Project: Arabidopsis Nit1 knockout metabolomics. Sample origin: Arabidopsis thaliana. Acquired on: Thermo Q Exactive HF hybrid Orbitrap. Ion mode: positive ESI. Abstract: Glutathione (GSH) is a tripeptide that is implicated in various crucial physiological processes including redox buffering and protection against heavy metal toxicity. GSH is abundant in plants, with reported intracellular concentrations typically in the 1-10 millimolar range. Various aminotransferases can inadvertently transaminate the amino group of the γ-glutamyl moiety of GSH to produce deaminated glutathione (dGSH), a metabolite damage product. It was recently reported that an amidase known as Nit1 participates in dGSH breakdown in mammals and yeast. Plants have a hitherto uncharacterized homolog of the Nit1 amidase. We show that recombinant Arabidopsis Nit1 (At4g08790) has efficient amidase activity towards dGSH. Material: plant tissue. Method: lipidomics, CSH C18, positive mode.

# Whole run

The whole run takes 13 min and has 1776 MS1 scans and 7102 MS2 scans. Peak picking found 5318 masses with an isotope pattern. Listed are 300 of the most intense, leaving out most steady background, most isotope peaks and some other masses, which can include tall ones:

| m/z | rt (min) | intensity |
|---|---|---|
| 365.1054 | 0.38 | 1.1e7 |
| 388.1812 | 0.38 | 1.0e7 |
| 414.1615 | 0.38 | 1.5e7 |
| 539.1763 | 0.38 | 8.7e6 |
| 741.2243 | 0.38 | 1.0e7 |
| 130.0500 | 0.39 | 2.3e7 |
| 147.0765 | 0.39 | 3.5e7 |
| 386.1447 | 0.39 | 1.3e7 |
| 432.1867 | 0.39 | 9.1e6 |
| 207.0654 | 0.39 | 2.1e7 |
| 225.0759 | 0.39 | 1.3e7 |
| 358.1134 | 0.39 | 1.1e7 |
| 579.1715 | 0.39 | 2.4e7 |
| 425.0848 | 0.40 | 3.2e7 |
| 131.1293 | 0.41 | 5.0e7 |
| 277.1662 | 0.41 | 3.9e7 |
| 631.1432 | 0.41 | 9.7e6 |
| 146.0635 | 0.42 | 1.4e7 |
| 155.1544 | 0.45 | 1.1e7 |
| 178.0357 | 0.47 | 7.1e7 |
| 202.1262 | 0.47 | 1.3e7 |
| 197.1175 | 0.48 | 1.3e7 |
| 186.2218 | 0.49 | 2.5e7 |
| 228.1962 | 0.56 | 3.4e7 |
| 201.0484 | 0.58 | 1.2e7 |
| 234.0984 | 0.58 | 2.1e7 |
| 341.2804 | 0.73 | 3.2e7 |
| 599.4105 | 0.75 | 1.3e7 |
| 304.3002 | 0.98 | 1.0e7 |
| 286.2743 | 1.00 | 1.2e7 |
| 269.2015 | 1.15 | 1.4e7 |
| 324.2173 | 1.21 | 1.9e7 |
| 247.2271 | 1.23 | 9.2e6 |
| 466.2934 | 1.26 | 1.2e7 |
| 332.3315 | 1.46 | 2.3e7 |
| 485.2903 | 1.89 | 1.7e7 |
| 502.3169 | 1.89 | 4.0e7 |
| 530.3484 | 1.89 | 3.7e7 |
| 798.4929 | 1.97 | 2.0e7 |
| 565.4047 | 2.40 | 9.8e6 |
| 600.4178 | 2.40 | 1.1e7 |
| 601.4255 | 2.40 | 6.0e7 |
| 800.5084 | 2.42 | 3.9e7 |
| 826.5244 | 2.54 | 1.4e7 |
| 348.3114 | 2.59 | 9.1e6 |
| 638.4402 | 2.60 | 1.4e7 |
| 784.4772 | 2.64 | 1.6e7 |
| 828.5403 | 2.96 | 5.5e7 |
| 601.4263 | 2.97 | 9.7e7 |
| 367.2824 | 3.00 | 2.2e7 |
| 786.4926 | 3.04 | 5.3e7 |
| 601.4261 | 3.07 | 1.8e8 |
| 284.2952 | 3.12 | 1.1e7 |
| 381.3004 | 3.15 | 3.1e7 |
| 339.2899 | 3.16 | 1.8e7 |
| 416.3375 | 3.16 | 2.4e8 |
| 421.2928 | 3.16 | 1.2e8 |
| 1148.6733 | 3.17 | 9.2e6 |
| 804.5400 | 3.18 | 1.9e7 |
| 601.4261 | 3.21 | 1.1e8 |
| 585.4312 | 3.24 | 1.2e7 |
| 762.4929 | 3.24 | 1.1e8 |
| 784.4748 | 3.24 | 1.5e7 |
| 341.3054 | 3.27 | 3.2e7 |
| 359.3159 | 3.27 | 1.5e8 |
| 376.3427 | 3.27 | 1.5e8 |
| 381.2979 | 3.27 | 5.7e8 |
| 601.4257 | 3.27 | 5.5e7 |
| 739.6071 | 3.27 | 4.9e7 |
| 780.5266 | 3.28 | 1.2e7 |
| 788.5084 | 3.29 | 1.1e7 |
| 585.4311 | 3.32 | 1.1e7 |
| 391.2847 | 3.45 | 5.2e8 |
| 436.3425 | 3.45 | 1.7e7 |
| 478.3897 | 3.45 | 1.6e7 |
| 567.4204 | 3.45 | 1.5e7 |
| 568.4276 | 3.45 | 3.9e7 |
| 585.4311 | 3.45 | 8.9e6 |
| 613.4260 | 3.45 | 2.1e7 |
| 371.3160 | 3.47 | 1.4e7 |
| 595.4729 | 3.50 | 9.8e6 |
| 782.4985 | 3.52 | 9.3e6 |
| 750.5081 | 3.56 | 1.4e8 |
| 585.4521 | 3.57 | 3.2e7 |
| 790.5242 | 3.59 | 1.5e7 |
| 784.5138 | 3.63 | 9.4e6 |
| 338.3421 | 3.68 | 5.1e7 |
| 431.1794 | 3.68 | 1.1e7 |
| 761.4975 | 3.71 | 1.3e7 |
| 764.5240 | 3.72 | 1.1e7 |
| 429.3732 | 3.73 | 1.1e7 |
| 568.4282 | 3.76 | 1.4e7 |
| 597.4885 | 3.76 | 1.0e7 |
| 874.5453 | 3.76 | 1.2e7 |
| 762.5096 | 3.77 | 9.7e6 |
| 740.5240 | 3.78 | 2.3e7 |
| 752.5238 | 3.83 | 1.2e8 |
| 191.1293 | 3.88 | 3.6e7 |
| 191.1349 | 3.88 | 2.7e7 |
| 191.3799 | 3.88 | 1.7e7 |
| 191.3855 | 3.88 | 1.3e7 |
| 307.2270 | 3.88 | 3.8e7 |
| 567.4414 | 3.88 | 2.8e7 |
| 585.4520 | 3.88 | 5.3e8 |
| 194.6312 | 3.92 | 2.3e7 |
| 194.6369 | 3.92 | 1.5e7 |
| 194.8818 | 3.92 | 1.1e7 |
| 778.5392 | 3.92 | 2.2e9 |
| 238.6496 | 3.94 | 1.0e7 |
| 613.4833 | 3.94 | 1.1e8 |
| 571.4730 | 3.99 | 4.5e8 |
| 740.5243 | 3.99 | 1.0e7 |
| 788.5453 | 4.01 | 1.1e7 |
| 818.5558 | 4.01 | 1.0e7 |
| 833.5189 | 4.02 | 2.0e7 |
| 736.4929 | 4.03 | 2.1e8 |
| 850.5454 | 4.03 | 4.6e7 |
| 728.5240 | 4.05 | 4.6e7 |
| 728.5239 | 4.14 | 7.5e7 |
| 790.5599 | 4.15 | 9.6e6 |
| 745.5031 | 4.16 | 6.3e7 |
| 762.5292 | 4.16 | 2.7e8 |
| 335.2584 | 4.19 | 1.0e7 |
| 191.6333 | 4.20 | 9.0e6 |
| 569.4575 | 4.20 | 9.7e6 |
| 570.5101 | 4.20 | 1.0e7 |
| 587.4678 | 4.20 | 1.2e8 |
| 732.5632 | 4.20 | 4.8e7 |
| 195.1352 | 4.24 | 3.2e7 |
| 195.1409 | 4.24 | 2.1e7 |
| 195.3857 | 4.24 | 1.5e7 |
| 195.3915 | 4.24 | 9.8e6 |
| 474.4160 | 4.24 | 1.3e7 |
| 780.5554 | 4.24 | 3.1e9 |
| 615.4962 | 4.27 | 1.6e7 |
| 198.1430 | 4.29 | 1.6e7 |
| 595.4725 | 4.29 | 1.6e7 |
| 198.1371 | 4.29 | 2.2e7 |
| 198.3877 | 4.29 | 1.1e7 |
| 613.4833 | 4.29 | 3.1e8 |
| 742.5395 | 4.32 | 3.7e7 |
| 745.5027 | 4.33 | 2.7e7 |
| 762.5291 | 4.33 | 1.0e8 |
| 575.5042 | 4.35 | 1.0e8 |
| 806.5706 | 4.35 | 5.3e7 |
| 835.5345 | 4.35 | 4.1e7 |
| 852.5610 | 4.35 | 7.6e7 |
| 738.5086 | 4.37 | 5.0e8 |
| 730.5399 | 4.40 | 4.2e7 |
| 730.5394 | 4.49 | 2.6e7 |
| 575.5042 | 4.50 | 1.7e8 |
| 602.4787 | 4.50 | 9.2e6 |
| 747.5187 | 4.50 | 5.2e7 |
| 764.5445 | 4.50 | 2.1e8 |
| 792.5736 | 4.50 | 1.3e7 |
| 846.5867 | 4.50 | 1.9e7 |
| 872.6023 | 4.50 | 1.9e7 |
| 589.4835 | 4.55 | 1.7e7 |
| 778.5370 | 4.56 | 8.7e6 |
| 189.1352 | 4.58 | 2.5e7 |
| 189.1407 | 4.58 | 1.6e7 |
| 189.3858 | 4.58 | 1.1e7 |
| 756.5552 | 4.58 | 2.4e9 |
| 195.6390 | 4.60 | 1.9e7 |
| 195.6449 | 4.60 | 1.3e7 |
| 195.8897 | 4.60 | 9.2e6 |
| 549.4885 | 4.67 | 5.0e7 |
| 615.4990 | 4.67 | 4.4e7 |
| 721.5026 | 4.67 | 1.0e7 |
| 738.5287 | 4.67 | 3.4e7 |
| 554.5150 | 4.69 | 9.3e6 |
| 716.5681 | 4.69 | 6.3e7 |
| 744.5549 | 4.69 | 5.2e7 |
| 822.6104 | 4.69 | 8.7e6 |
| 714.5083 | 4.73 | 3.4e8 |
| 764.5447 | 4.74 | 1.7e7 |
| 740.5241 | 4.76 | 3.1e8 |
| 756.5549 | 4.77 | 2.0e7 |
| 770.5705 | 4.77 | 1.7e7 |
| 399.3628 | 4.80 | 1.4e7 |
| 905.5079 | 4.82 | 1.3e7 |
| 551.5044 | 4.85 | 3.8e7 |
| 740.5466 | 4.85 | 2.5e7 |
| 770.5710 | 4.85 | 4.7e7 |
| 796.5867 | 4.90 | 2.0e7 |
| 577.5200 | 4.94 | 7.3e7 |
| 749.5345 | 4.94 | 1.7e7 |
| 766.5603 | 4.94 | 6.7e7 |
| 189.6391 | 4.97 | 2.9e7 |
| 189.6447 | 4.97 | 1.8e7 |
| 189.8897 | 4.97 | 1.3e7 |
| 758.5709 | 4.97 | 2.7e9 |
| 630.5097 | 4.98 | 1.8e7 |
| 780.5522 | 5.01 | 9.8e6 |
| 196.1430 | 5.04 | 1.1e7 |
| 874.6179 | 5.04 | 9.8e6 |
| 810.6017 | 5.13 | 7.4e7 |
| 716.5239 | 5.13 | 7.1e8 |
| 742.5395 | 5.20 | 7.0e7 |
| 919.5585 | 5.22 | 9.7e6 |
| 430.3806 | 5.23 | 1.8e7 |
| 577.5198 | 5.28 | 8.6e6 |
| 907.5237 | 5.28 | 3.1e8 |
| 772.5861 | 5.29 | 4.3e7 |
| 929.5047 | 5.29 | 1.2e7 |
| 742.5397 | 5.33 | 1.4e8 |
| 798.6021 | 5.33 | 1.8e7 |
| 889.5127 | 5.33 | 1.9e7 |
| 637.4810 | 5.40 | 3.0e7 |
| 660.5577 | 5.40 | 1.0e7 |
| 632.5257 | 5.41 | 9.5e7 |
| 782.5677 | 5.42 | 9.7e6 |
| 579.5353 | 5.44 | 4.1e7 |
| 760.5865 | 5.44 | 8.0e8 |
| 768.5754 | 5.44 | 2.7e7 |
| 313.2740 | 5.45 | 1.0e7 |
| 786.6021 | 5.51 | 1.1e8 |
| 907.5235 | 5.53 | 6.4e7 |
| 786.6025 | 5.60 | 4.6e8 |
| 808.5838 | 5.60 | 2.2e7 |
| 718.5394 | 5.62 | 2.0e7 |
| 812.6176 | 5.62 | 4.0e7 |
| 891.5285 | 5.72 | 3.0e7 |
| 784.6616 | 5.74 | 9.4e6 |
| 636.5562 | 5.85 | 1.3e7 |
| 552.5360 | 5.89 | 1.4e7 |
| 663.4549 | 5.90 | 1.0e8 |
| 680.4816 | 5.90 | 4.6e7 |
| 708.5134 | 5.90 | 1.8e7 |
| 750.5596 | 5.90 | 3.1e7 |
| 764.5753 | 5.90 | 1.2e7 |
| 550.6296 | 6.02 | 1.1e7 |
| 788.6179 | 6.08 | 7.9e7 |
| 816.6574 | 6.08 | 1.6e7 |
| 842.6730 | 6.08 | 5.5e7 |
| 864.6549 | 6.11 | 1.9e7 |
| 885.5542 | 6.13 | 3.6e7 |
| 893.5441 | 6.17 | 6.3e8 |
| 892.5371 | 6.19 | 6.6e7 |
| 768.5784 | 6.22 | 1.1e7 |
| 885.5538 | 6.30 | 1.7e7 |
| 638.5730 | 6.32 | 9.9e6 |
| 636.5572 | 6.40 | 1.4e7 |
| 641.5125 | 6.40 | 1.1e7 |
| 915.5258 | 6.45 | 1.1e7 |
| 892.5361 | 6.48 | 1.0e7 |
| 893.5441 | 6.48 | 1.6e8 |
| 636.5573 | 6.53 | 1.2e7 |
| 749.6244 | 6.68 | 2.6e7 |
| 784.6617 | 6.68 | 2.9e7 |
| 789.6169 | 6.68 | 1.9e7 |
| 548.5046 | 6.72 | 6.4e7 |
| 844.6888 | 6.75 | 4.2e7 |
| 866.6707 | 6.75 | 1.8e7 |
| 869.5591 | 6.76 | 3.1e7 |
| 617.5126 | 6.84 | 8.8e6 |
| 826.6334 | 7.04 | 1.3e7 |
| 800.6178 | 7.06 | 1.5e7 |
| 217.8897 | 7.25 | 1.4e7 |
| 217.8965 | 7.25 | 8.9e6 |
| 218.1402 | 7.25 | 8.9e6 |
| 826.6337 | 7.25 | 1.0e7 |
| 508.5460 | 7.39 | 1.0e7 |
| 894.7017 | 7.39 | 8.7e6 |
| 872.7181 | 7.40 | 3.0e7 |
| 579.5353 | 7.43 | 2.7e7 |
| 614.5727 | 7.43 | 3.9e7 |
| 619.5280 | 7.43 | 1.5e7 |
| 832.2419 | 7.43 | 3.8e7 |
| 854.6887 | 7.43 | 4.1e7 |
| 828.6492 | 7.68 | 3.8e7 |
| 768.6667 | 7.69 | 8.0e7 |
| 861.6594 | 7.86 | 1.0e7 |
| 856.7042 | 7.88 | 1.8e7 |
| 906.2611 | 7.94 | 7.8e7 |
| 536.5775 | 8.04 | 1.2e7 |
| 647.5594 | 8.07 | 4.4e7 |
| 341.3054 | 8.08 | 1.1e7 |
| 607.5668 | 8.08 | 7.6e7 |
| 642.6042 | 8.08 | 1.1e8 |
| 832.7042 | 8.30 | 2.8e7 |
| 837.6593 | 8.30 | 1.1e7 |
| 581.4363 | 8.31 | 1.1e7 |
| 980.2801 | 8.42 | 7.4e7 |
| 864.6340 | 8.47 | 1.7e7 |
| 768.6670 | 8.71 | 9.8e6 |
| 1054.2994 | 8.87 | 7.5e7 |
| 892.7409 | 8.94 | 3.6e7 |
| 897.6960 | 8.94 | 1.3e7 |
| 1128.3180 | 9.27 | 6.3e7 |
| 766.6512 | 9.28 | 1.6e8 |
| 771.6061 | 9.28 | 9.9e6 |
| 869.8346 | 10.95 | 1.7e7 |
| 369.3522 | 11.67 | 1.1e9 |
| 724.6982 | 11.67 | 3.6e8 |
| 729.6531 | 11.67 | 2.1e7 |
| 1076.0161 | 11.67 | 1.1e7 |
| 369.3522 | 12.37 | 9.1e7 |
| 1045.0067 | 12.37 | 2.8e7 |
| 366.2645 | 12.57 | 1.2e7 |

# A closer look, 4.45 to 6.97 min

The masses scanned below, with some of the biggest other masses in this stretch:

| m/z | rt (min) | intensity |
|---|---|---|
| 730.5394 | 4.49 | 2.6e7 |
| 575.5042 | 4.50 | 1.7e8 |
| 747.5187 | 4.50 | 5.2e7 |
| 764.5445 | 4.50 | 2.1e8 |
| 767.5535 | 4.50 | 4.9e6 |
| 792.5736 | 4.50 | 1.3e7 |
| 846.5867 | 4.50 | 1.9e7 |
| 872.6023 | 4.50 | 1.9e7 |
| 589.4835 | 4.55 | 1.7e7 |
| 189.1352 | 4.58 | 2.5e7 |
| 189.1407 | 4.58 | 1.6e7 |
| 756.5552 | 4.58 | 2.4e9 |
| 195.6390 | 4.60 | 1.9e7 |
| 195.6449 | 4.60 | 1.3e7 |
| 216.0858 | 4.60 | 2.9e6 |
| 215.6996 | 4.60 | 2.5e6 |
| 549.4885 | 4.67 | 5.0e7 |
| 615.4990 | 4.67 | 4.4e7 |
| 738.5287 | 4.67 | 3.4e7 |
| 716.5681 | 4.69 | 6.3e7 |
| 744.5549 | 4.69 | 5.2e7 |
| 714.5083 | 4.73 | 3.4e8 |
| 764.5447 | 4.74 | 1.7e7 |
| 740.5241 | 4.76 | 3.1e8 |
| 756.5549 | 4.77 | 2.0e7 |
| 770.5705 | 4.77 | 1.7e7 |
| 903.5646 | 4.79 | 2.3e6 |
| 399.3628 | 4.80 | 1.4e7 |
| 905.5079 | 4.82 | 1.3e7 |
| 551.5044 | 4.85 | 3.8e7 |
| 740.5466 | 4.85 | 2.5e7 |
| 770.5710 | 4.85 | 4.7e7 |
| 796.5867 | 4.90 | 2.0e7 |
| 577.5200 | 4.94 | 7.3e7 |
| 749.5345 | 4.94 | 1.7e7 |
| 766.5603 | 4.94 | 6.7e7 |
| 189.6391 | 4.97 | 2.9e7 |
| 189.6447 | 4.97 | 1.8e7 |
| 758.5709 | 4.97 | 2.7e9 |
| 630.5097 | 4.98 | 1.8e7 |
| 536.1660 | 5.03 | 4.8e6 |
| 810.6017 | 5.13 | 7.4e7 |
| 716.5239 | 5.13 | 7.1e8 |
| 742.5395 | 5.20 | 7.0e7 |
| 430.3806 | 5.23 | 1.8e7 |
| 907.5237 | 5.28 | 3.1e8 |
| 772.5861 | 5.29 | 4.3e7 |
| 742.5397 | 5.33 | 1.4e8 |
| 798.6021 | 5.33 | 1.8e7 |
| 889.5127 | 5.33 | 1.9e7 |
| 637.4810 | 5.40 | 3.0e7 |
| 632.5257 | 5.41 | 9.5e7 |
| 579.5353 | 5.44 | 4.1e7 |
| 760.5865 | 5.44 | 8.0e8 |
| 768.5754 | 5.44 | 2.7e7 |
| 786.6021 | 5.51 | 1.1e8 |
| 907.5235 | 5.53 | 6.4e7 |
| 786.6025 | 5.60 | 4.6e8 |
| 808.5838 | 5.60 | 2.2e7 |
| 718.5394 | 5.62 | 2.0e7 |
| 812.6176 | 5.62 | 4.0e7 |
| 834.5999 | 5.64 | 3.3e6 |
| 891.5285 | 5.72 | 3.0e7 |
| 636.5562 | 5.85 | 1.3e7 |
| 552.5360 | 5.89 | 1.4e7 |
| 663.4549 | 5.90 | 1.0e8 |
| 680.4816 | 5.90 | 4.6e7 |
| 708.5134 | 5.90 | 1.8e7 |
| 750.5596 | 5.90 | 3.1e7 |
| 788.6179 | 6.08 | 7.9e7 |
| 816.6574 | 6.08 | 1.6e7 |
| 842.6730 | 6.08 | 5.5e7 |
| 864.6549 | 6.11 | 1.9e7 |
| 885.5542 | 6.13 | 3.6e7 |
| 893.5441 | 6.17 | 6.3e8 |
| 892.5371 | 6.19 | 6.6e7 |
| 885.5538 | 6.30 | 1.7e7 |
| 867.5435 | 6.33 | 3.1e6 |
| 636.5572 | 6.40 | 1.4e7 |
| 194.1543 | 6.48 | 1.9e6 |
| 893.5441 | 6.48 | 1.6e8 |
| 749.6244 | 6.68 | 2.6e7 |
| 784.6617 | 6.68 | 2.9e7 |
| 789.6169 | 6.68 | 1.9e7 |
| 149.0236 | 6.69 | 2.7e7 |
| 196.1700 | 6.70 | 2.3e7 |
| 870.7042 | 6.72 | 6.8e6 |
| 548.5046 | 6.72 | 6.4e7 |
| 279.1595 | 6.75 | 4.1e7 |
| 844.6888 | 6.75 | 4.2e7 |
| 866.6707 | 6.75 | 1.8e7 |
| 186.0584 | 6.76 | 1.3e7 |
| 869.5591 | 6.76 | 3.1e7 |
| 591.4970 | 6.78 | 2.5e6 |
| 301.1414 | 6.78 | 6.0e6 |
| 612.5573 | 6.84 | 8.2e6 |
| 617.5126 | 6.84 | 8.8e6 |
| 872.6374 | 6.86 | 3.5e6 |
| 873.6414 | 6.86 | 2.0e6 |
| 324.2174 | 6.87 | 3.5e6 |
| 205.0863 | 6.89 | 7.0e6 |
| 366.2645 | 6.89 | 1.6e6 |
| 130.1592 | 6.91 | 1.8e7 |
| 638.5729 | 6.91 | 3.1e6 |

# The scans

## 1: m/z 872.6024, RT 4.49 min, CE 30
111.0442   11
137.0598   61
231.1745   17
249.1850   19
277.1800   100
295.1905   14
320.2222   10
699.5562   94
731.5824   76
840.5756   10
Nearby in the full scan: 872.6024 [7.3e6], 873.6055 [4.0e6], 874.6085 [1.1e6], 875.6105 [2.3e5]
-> Best ion formula, uncertain: C47H87NO11P+.
Peaks: m/z 840.5756 C46H83NO10P+ | m/z 731.5824 C45H79O7+ | m/z 320.2222 C19H30NO3+ | m/z 295.1905 C17H27O4+ | m/z 277.1800 C17H25O3+ | m/z 249.1850 C16H25O2+ | m/z 231.1745 C16H23O+ | m/z 137.0598 C8H9O2+ | m/z 111.0442 C6H7O2+
Candidates for C47H86NO11P [M+H]+, with the chance of each: CCCCCCCCC=CCCCCCCCCCCCCCC(=O)OCC(COP(=O)(O)OCCN)OC(=O)CC=CCC1C(O)CC(O)C1C=CC(O)CCCCC: 19% | CCCCCCCCC=CCCCCCCCCCCCCCC(=O)OC(COC(=O)CC=CCC1C(O)CC(O)C1C=CC(O)CCCCC)COP(=O)(O)OCCN: 6% | CCCCCC=CCC(O)C(O)CCCCCCCC(=O)OC(COC(=O)CCCCCCCCCCCCc1oc(CCCCC)c(C)c1C)COP(=O)(O)OCCN: 5% | none of these: 70%

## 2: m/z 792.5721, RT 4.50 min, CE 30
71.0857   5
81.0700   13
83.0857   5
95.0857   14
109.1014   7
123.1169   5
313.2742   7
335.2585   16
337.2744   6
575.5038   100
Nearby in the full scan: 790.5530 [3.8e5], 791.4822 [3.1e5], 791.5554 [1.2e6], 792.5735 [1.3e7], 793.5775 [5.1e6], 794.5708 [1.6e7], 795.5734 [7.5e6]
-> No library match. Formula: undetermined. Small ions: 123.1169 C9H15+, 109.1014 C8H13+, 95.0857 C7H11+, 83.0857 C6H11+, 81.0700 C6H9+.

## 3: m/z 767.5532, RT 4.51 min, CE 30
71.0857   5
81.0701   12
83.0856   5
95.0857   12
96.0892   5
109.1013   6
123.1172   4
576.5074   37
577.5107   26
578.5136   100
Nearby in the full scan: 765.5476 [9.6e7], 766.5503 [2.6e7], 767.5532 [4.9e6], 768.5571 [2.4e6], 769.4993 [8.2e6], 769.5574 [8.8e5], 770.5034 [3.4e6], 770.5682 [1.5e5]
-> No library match. Formula: undetermined. Small ions: 109.1013 C8H13+, 95.0857 C7H11+, 81.0701 C6H9+, 71.0857 C5H11+.

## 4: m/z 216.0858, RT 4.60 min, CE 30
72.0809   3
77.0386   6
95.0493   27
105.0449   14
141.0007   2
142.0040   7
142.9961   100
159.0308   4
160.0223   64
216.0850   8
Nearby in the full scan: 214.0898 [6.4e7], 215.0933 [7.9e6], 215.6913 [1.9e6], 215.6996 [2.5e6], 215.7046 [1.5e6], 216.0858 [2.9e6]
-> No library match. Formula: undetermined. Neutral losses: C4H8 to 160.0223. Small ions: 105.0449 C6H5N2+, 95.0493 C6H7O+, 77.0386 C6H5+. The spectrum may be mixed.

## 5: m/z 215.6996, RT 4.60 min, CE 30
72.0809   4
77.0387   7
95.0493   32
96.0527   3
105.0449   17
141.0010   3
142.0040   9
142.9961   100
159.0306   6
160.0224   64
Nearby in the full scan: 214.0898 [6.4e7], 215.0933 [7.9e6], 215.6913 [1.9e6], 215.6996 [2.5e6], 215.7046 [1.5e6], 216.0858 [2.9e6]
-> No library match. Formula: undetermined. The spectrum may be mixed.

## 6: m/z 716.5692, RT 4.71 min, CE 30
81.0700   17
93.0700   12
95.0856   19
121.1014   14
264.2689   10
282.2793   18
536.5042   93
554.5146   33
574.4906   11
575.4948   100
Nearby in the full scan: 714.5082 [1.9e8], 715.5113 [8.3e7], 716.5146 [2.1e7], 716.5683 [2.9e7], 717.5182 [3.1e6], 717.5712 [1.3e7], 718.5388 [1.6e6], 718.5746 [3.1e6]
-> Composition C40H78NO9+; not identified further. Class: Sphingolipids.
Peaks: m/z 554.5146 C34H68NO4+ | m/z 536.5042 C34H66NO3+ | m/z 282.2793 C18H36NO+ | m/z 264.2689 C18H34N+ | m/z 121.1014 C9H13+ | m/z 95.0856 C7H11+ | m/z 93.0700 C7H9+ | m/z 81.0700 C6H9+

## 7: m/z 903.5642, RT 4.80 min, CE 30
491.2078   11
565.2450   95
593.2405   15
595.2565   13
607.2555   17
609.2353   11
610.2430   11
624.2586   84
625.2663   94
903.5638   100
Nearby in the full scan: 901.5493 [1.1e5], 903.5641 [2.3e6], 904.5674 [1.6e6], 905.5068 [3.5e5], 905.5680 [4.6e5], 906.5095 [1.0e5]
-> Best ion formula, uncertain: C55H75N4O7+. The call may need more than this one scan.
Peaks: m/z 903.5638 C55H75N4O7+ (precursor) | m/z 625.2663 C35H37N4O7+ | m/z 624.2586 C35H36N4O7+• | m/z 610.2430 C34H34N4O7+• | m/z 609.2353 C34H33N4O7+ | m/z 607.2555 C35H35N4O6+ | m/z 595.2565 C34H35N4O6+ | m/z 593.2405 C34H33N4O6+ | m/z 565.2450 C33H33N4O5+
Candidates for C55H74N4O7 [M+H]+, with the chance of each: C=Cc1c(C)c2cc3nc(c4c5nc(cc6[nH]c(cc1[nH]2)c(C)c6CC)C(C)=C5C(=O)OC4(O)C(=O)OC)C(CCC(=O)OCC=C(C)CCCC(C)CCCC(C)CCCC(C)C)C3C: 12% | none of these: 88%

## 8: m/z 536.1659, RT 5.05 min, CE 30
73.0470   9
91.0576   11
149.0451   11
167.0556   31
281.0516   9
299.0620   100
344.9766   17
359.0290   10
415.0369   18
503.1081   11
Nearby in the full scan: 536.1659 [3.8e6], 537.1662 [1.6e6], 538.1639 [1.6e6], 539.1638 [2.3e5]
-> Likely siloxane background ion.

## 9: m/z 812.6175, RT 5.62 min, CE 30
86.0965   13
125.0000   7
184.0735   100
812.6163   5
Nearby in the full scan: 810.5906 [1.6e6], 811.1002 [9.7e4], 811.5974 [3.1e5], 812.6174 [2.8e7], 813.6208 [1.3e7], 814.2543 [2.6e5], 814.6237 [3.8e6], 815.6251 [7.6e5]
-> [M+H]+ of PC 38:3, C46H86NO8P.
Peaks: m/z 812.6163 C46H87NO8P+ (precursor) | m/z 184.0735 C5H15NO4P+ | m/z 125.0000 C2H6O4P+ | m/z 86.0965 C5H12N+

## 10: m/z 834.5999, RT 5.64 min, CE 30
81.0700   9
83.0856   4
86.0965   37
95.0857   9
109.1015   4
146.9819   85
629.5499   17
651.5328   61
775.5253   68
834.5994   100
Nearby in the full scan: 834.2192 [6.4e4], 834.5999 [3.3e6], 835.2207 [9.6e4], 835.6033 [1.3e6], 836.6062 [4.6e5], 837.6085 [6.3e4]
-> Elutes with scan 9, and together they fit one molecule, C46H86NO8P, as [M+H]+ there and [M+Na]+ here. That would make the ion C46H86NNaO8P+.
Peaks: m/z 834.5994 C46H86NNaO8P+ (precursor) | m/z 775.5253 C43H77NaO8P+ | m/z 146.9819 C2H5NaO4P+ | m/z 109.1015 C8H13+ | m/z 95.0857 C7H11+ | m/z 86.0965 C5H12N+ | m/z 83.0856 C6H11+ | m/z 81.0700 C6H9+

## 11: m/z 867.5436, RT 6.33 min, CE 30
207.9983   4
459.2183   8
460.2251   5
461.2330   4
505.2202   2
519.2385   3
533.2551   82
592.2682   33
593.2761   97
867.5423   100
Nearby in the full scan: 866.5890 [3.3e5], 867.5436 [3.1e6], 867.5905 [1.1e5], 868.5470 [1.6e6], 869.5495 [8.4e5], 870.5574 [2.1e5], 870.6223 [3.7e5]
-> Best ion formula, uncertain: C55H71N4O5+.
Peaks: m/z 867.5423 C55H71N4O5+ (precursor) | m/z 593.2761 C35H37N4O5+ | m/z 592.2682 C35H36N4O5+• | m/z 533.2551 C33H33N4O3+

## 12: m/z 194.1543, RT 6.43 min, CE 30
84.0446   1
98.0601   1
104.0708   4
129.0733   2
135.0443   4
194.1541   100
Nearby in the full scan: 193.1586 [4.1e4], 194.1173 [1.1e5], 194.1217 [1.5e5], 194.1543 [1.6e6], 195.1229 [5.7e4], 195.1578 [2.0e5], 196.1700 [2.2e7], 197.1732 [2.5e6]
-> Best ion formula, uncertain: C12H20NO+. The call may need more than this one scan.

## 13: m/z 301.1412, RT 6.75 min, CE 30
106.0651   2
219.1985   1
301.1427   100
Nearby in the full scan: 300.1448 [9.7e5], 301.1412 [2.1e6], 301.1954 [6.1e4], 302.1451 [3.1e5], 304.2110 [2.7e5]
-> Composition C16H22NaO4+; not identified further. This ion alone may not settle the call.

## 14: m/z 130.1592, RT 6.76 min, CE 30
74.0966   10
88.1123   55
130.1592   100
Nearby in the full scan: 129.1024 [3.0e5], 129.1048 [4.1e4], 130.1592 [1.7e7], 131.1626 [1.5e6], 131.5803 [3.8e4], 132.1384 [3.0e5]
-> Composition C8H20N+; not identified further. Class: Organonitrogen compounds.
Peaks: m/z 130.1592 C8H20N+ (precursor) | m/z 88.1123 C5H14N+ | m/z 74.0966 C4H12N+

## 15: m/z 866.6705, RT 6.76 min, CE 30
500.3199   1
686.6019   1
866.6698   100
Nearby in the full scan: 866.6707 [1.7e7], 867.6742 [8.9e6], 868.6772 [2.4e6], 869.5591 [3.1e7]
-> Ion C48H93NNaO10+, likely [M+Na]+ of C48H93NO10; structure open.
Peaks: m/z 866.6698 C48H93NNaO10+ (precursor) | m/z 500.3199 C24H47NNaO8+

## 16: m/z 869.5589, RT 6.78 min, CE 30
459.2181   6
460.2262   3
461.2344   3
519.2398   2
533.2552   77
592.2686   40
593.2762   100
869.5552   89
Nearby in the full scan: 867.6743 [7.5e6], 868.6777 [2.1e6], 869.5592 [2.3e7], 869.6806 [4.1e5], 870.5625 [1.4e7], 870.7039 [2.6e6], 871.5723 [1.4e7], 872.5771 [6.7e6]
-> Best ion formula, uncertain: C55H73N4O5+.
Peaks: m/z 869.5552 C55H73N4O5+ (precursor) | m/z 593.2762 C35H37N4O5+ | m/z 592.2686 C35H36N4O5+• | m/z 533.2552 C33H33N4O3+
Candidates for C55H72N4O5 [M+H]+, with the chance of each: C=Cc1c(C)c2cc3nc(c4c5[nH]c(cc6nc(cc1[nH]2)C(C)=C6CC)c(C)c5C(=O)C4C(=O)OC)C(CCC(=O)OCC=C(C)CCC=C(C)CCCC(C)CCCC(C)C)C3C (in silico): 13% | none of these: 87%

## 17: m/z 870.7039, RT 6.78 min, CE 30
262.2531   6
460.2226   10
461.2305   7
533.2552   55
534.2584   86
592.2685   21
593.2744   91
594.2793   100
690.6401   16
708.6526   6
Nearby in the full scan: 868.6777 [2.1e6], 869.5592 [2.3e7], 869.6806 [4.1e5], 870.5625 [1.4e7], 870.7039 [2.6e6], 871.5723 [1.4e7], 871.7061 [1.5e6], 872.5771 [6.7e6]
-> Best ion formula, uncertain: C50H96NO10+. Much of the strong signal is not assigned to this ion. The spectrum may be mixed.

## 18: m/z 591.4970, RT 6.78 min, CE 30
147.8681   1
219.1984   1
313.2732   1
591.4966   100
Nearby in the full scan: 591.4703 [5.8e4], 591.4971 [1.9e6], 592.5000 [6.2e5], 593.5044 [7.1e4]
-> Composition C35H68NaO5+; not identified further. A better scan would help confirm this.

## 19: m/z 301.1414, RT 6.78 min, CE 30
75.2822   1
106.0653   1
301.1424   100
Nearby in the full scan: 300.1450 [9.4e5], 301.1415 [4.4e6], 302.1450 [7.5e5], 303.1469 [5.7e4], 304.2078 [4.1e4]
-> Best ion formula, uncertain: C16H22NaO4+. A better scan would help confirm this.

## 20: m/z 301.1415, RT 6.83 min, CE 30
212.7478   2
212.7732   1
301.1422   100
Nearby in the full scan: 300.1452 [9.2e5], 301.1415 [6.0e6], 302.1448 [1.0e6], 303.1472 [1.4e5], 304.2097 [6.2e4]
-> Composition C16H22NaO4+; not identified further. This ion alone may not settle the call.

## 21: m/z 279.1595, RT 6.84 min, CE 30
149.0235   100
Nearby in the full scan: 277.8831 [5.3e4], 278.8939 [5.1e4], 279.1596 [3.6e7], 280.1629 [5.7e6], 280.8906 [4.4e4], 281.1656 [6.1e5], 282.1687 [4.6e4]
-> [M+H]+ of C16H22O4; a weak lead is Dibutyl phthalate, CCCCOC(=O)c1ccccc1C(=O)OCCCC or something close to it. Class: Benzene and substituted derivatives.
Peaks: m/z 149.0235 C8H5O3+
Candidates for C16H22O4 [M+H]+, with the chance of each: Dibutyl phthalate, CCCCOC(=O)c1ccccc1C(=O)OCCCC: 48% | Diisobutyl phthalate, CC(C)COC(=O)c1ccccc1C(=O)OCC(C)C: 7% | Octyl hydrogen phthalate, CCCCCCCCOC(=O)c1ccccc1C(=O)O: 5% | MEHP, CCCCC(CC)COC(=O)c1ccccc1C(=O)O: 4% | none of these: 36%

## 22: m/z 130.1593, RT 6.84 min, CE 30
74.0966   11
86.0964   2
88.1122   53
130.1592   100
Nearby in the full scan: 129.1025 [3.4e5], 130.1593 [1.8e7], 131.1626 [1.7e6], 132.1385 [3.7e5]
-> Composition C8H20N+; not identified further. Class: Organonitrogen compounds.
Peaks: m/z 130.1592 C8H20N+ (precursor) | m/z 88.1122 C5H14N+ | m/z 74.0966 C4H12N+

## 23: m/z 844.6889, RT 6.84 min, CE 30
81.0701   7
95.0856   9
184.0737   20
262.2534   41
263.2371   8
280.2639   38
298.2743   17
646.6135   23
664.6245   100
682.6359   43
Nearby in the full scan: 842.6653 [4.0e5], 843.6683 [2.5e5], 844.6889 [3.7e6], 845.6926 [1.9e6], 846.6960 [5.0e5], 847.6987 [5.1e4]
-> Comes out with scan 15, and together they fit one molecule, C48H93NO10, as [M+Na]+ there and [M+H]+ here. So this ion is probably C48H94NO10+.
Peaks: m/z 682.6359 C42H84NO5+ | m/z 664.6245 C42H82NO4+ | m/z 646.6135 C42H80NO3+ | m/z 298.2743 C18H36NO2+ | m/z 280.2639 C18H34NO+ | m/z 263.2371 C18H31O+ | m/z 262.2534 C18H32N+ | m/z 95.0856 C7H11+ | m/z 81.0701 C6H9+

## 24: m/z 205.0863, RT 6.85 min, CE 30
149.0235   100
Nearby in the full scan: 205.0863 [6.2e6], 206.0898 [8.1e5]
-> Composition C12H13O3+; not identified further. Possibly formed in the source.
Peaks: m/z 149.0235 C8H5O3+

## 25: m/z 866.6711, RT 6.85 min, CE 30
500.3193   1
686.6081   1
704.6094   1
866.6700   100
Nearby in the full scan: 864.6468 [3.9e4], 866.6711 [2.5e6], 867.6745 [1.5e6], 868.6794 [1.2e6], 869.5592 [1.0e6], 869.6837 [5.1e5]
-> Ion C48H93NNaO10+, likely [M+Na]+ of C48H93NO10; structure open.
Peaks: m/z 866.6700 C48H93NNaO10+ (precursor) | m/z 686.6081 C42H81NNaO4+ | m/z 500.3193 C24H47NNaO8+

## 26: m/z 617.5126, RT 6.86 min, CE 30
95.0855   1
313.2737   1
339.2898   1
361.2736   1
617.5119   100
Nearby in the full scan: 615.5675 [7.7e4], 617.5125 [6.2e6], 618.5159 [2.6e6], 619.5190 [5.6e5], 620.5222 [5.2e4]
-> Ion C37H70NaO5+, likely [M+Na]+ of C37H70O5; structure open.
Peaks: m/z 617.5119 C37H70NaO5+ (precursor) | m/z 339.2898 C21H39O3+ | m/z 313.2737 C19H37O3+ | m/z 95.0855 C7H11+

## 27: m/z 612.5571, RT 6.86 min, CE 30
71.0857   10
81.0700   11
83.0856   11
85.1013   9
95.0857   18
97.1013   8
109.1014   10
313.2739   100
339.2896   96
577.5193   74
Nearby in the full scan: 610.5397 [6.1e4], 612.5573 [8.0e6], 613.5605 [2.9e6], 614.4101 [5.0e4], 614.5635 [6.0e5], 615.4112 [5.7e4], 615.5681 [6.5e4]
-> Comes out with scan 26, and the two masses fit one molecule, C37H70O5, as [M+Na]+ there and [M+NH4]+ here. Level 3: DG 16:0_18:1 | C37H70O5 | [M+NH4]+. Chain lengths come from the fragments; sn-positions and double-bond positions are open.
Peaks: m/z 577.5193 C37H69O4+ | m/z 339.2896 C21H39O3+ | m/z 313.2739 C19H37O3+ | m/z 109.1014 C8H13+ | m/z 97.1013 C7H13+ | m/z 95.0857 C7H11+ | m/z 85.1013 C6H13+ | m/z 83.0856 C6H11+ | m/z 81.0700 C6H9+ | m/z 71.0857 C5H11+

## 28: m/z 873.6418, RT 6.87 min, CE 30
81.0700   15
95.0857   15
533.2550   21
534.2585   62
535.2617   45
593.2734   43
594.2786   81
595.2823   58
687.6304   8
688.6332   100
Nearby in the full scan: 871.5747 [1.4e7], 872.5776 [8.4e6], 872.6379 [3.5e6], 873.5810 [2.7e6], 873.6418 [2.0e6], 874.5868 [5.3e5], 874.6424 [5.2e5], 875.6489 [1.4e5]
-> Best ion formula, uncertain: C48H91NO10P+. What was isolated is the M+1 isotope of that ion. The spectrum may be mixed.

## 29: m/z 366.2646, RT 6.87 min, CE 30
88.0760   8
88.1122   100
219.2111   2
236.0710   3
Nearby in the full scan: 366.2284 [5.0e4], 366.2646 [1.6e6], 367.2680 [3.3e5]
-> Best ion formula, uncertain: C21H36NO4+.
Peaks: m/z 88.1122 C5H14N+ | m/z 88.0760 C4H10NO+

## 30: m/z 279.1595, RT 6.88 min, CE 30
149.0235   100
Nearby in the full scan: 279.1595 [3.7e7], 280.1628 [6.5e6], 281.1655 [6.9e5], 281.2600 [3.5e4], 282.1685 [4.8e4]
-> [M+H]+ of C16H22O4; a weak lead is Dibutyl phthalate, CCCCOC(=O)c1ccccc1C(=O)OCCCC or something close to it.
Peaks: m/z 149.0235 C8H5O3+
Candidates for C16H22O4 [M+H]+, with the chance of each: Dibutyl phthalate, CCCCOC(=O)c1ccccc1C(=O)OCCCC: 48% | Diisobutyl phthalate, CC(C)COC(=O)c1ccccc1C(=O)OCC(C)C: 8% | Octyl hydrogen phthalate, CCCCCCCCOC(=O)c1ccccc1C(=O)O: 6% | MEHP, CCCCC(CC)COC(=O)c1ccccc1C(=O)O: 4% | none of these: 34%

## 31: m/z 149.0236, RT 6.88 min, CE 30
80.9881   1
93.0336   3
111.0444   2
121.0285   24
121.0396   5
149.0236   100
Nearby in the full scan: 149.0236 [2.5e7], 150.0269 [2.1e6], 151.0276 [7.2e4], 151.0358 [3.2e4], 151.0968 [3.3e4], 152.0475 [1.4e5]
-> Composition C8H5O3+; not identified further.
Peaks: m/z 149.0236 C8H5O3+ (precursor) | m/z 121.0285 C7H5O2+ | m/z 93.0336 C6H5O+

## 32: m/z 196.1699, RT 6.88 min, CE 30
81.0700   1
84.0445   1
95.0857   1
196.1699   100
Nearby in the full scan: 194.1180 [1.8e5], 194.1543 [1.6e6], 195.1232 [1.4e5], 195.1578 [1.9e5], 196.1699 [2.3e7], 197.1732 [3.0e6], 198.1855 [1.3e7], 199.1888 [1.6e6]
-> Composition C12H22NO+; not identified further.
Peaks: m/z 196.1699 C12H22NO+ (precursor) | m/z 95.0857 C7H11+ | m/z 84.0445 C4H6NO+ | m/z 81.0700 C6H9+

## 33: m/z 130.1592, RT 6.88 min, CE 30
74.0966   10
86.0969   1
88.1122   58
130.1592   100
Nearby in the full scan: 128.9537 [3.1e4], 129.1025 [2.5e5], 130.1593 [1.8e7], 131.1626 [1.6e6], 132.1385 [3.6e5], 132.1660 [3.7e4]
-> Composition C8H20N+; not identified further.
Peaks: m/z 130.1592 C8H20N+ (precursor) | m/z 88.1122 C5H14N+ | m/z 74.0966 C4H12N+

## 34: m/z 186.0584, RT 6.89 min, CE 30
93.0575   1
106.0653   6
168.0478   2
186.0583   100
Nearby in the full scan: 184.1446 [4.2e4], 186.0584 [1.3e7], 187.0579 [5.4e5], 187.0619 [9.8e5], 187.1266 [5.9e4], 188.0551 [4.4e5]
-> Best ion formula, uncertain: C8H12NO2S+. The call may need more than this one scan.
Peaks: m/z 186.0583 C8H12NO2S+ (precursor) | m/z 168.0478 C8H10NOS+ | m/z 106.0653 C7H8N+ | m/z 93.0575 C6H7N+•

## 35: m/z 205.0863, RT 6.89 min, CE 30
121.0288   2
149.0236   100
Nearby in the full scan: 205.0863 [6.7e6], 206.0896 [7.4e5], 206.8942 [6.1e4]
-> Composition C12H13O3+; not identified further.
Peaks: m/z 149.0236 C8H5O3+

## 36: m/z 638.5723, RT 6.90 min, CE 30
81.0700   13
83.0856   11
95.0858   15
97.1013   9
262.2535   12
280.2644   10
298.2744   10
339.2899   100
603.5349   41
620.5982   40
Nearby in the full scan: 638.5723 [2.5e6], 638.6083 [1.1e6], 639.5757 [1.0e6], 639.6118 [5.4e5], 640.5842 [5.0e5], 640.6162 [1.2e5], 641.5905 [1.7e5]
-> Level 3: DG 18:1_18:1 | C39H72O5 | [M+NH4]+.
Peaks: m/z 603.5349 C39H71O4+ | m/z 339.2899 C21H39O3+ | m/z 298.2744 C18H36NO2+ | m/z 280.2644 C18H34NO+ | m/z 262.2535 C18H32N+ | m/z 97.1013 C7H13+ | m/z 95.0858 C7H11+ | m/z 83.0856 C6H11+ | m/z 81.0700 C6H9+

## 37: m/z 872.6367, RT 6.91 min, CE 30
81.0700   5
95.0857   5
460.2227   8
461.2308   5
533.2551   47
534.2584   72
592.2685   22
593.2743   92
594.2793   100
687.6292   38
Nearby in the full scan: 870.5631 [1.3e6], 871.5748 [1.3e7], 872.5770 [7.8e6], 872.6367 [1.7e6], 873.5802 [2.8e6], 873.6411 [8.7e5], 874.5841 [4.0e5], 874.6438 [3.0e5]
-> Best ion formula, uncertain: C48H91NO10P+. The spectrum may be mixed.

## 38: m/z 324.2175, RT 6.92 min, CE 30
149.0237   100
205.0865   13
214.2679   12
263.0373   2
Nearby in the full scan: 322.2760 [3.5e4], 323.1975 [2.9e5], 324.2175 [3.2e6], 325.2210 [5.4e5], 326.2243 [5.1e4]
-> Composition C18H30NO4+; not identified further.
Peaks: m/z 149.0237 C8H5O3+

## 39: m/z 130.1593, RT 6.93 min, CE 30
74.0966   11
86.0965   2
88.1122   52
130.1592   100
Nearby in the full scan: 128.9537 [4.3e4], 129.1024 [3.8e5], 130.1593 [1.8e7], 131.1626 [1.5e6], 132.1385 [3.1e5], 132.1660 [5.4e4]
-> Composition C8H20N+; not identified further.
Peaks: m/z 130.1592 C8H20N+ (precursor) | m/z 88.1122 C5H14N+ | m/z 74.0966 C4H12N+

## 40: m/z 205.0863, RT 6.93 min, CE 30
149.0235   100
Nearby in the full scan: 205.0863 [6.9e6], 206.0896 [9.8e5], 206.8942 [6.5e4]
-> Composition C12H13O3+; not identified further. Possibly formed in the source.
Peaks: m/z 149.0235 C8H5O3+

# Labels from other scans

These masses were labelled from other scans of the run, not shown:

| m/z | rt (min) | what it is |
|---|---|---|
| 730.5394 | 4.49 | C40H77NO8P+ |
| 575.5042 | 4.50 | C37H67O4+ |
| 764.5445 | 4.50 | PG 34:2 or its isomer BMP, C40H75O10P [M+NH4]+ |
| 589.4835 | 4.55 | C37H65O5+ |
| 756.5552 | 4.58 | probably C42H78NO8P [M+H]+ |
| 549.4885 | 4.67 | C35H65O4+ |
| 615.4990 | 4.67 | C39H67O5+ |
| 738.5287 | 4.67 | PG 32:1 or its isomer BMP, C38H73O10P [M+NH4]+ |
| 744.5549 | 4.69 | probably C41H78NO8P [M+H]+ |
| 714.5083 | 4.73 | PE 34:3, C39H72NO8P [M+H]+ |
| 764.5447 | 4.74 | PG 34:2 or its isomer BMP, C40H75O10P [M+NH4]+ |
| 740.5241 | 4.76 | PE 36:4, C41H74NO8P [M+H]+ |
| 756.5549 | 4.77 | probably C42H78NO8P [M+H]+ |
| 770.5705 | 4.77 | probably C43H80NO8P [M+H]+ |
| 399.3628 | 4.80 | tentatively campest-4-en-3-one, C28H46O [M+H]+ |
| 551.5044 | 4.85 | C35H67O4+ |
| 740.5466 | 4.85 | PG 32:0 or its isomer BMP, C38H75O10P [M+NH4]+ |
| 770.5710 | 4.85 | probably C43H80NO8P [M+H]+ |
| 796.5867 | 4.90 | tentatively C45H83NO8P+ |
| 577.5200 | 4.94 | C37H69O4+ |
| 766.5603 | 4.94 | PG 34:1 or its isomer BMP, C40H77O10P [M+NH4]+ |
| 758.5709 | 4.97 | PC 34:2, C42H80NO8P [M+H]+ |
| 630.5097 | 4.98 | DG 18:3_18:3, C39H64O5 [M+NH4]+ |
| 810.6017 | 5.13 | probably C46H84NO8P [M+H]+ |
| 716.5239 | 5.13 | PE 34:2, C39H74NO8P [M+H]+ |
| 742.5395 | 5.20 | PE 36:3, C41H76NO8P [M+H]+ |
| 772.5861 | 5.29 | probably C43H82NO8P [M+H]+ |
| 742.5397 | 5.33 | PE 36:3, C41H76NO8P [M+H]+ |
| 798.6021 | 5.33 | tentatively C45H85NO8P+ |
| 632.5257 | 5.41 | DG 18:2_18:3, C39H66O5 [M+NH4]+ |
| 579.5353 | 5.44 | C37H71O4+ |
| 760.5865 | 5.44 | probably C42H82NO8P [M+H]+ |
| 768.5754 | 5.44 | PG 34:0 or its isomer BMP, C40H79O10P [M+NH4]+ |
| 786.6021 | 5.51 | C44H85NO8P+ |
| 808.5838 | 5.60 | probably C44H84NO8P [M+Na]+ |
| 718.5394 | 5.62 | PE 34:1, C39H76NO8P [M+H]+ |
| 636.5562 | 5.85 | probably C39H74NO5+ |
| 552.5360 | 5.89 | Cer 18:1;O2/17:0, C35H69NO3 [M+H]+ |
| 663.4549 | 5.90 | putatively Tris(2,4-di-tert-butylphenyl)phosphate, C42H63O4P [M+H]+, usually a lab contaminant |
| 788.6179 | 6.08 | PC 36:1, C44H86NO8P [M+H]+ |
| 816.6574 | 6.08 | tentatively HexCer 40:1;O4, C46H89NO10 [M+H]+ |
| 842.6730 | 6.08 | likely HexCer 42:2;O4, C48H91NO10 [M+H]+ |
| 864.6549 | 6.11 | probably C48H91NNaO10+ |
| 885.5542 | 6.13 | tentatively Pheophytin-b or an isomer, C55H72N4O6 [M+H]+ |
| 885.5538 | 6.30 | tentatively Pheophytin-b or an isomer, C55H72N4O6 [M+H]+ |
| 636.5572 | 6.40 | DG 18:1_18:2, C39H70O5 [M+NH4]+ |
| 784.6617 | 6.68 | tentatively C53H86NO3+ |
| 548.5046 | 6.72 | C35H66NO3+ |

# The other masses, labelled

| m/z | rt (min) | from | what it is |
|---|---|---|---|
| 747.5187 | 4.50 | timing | probably [M+H]+ of the molecule that gives 764.5445 (PG 34:2 or its isomer BMP) |
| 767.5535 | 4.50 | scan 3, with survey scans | probably an isotope peak of 764.5445 |
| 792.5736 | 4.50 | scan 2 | not assigned |
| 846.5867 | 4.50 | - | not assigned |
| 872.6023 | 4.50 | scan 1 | tentatively C47H87NO11P+ |
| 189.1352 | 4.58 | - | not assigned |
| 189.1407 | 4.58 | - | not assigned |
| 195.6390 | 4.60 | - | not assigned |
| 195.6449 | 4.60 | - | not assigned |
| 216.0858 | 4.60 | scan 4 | not assigned |
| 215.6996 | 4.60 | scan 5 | not assigned |
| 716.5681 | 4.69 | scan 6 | C40H78NO9+ |
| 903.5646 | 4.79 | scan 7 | tentatively C55H75N4O7+ |
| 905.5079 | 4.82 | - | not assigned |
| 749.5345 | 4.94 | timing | probably [M+H]+ of the molecule that gives 766.5603 (PG 34:1 or its isomer BMP) |
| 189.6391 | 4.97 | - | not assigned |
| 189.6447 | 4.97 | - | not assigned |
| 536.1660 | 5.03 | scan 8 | probably a siloxane background ion |
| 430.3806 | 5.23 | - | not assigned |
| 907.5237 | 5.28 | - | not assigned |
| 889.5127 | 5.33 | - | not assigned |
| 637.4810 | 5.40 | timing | probably [M+Na]+ of the molecule that gives 632.5257 (DG 18:2_18:3) |
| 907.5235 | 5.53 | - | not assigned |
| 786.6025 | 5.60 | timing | probably [M+H]+ of the molecule that gives 808.5838 (C44H84NO8P) |
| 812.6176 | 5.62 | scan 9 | PC 38:3, C46H86NO8P [M+H]+ |
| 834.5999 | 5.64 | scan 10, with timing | probably [M+Na]+ of the molecule that gives 812.6176 (PC 38:3) |
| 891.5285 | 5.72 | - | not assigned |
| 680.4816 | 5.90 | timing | probably [M+NH4]+ of the molecule that gives 663.4549 (putatively Tris(2,4-di-tert-butylphenyl)phosphate), usually a lab contaminant |
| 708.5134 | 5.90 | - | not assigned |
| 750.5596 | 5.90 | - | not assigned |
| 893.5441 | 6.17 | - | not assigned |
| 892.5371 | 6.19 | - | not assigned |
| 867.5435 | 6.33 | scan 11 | tentatively C55H71N4O5+ |
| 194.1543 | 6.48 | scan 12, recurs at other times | tentatively C12H20NO+ (perhaps background, or a peak's tail) |
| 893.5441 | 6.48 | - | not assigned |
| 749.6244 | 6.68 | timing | probably [M+H-H2O]+ of the molecule that gives 784.6617 (tentatively C53H82O3) |
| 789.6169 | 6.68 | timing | probably [M+Na]+ of the molecule that gives 784.6617 (tentatively C53H82O3) |
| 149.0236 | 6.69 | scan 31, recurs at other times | C8H5O3+ (perhaps background, or a peak's tail) |
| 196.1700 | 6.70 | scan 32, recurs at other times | C12H22NO+ (perhaps background, or a peak's tail) |
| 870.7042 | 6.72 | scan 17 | tentatively C50H96NO10+ (the spectrum may be mixed) |
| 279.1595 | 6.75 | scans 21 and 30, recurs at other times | tentatively Dibutyl phthalate or an isomer, C16H22O4 [M+H]+, usually a lab contaminant (perhaps background, or a peak's tail) |
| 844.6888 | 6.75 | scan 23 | probably C48H93NO10 [M+H]+ |
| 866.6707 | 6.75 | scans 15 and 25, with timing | probably [M+Na]+ of the molecule that gives 844.6888 (C48H93NO10) |
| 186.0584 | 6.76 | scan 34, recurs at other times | tentatively C8H12NO2S+ (perhaps background, or a peak's tail) |
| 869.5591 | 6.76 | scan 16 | tentatively C55H73N4O5+ |
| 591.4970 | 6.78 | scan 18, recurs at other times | probably C35H68NaO5+ (perhaps background, or a peak's tail) |
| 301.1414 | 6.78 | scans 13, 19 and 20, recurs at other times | probably C16H22NaO4+ (perhaps background, or a peak's tail) |
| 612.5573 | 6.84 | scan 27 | DG 16:0_18:1, C37H70O5 [M+NH4]+ |
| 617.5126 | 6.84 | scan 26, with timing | probably [M+Na]+ of the molecule that gives 612.5573 (DG 16:0_18:1) |
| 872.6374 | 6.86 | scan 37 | tentatively C48H91NO10P+ (the spectrum may be mixed) |
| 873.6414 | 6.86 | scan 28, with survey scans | probably an isotope peak of 872.6374 |
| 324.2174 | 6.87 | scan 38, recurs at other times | C18H30NO4+ (perhaps background, or a peak's tail) |
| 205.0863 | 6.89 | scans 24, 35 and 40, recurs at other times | C12H13O3+ (perhaps background, or a peak's tail) |
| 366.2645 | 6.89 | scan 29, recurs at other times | tentatively C21H36NO4+ (perhaps background, or a peak's tail) |
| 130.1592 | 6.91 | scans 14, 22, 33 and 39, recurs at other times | C8H20N+ (perhaps background, or a peak's tail) |
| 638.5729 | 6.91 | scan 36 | DG 18:1_18:1, C39H72O5 [M+NH4]+ |

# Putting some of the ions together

- At 4.50 min, 2 masses probably come from one molecule, PG 34:2 or its isomer BMP (C40H75O10P): 764.5445 [M+NH4]+ and 747.5187 [M+H]+.
- At 4.94 min, 2 masses probably come from one molecule, PG 34:1 or its isomer BMP (C40H77O10P): 766.5603 [M+NH4]+ and 749.5345 [M+H]+.
- At 5.41 min, 2 masses probably come from one molecule, DG 18:2_18:3 (C39H66O5): 632.5257 [M+NH4]+ and 637.4810 [M+Na]+.
- At 5.60 min, 2 masses probably come from one molecule, C44H84NO8P: 808.5838 [M+Na]+ and 786.6025 [M+H]+.
- At 5.62 min, 2 masses probably come from one molecule, PC 38:3 (C46H86NO8P): 812.6176 [M+H]+ and 834.5999 [M+Na]+.
- At 5.90 min, 2 masses probably come from one molecule, putatively Tris(2,4-di-tert-butylphenyl)phosphate (C42H63O4P), usually a lab contaminant: 663.4549 [M+H]+ and 680.4816 [M+NH4]+.
- At 6.68 min, 3 masses probably come from one molecule, C53H82O3: 784.6617 [M+NH4]+, 789.6169 [M+Na]+ and 749.6244 [M+H-H2O]+.
- At 6.75 min, 2 masses probably come from one molecule, C48H93NO10: 844.6888 [M+H]+ and 866.6707 [M+Na]+.
- At 6.84 min, 2 masses probably come from one molecule, DG 16:0_18:1 (C37H70O5): 612.5573 [M+NH4]+ and 617.5126 [M+Na]+.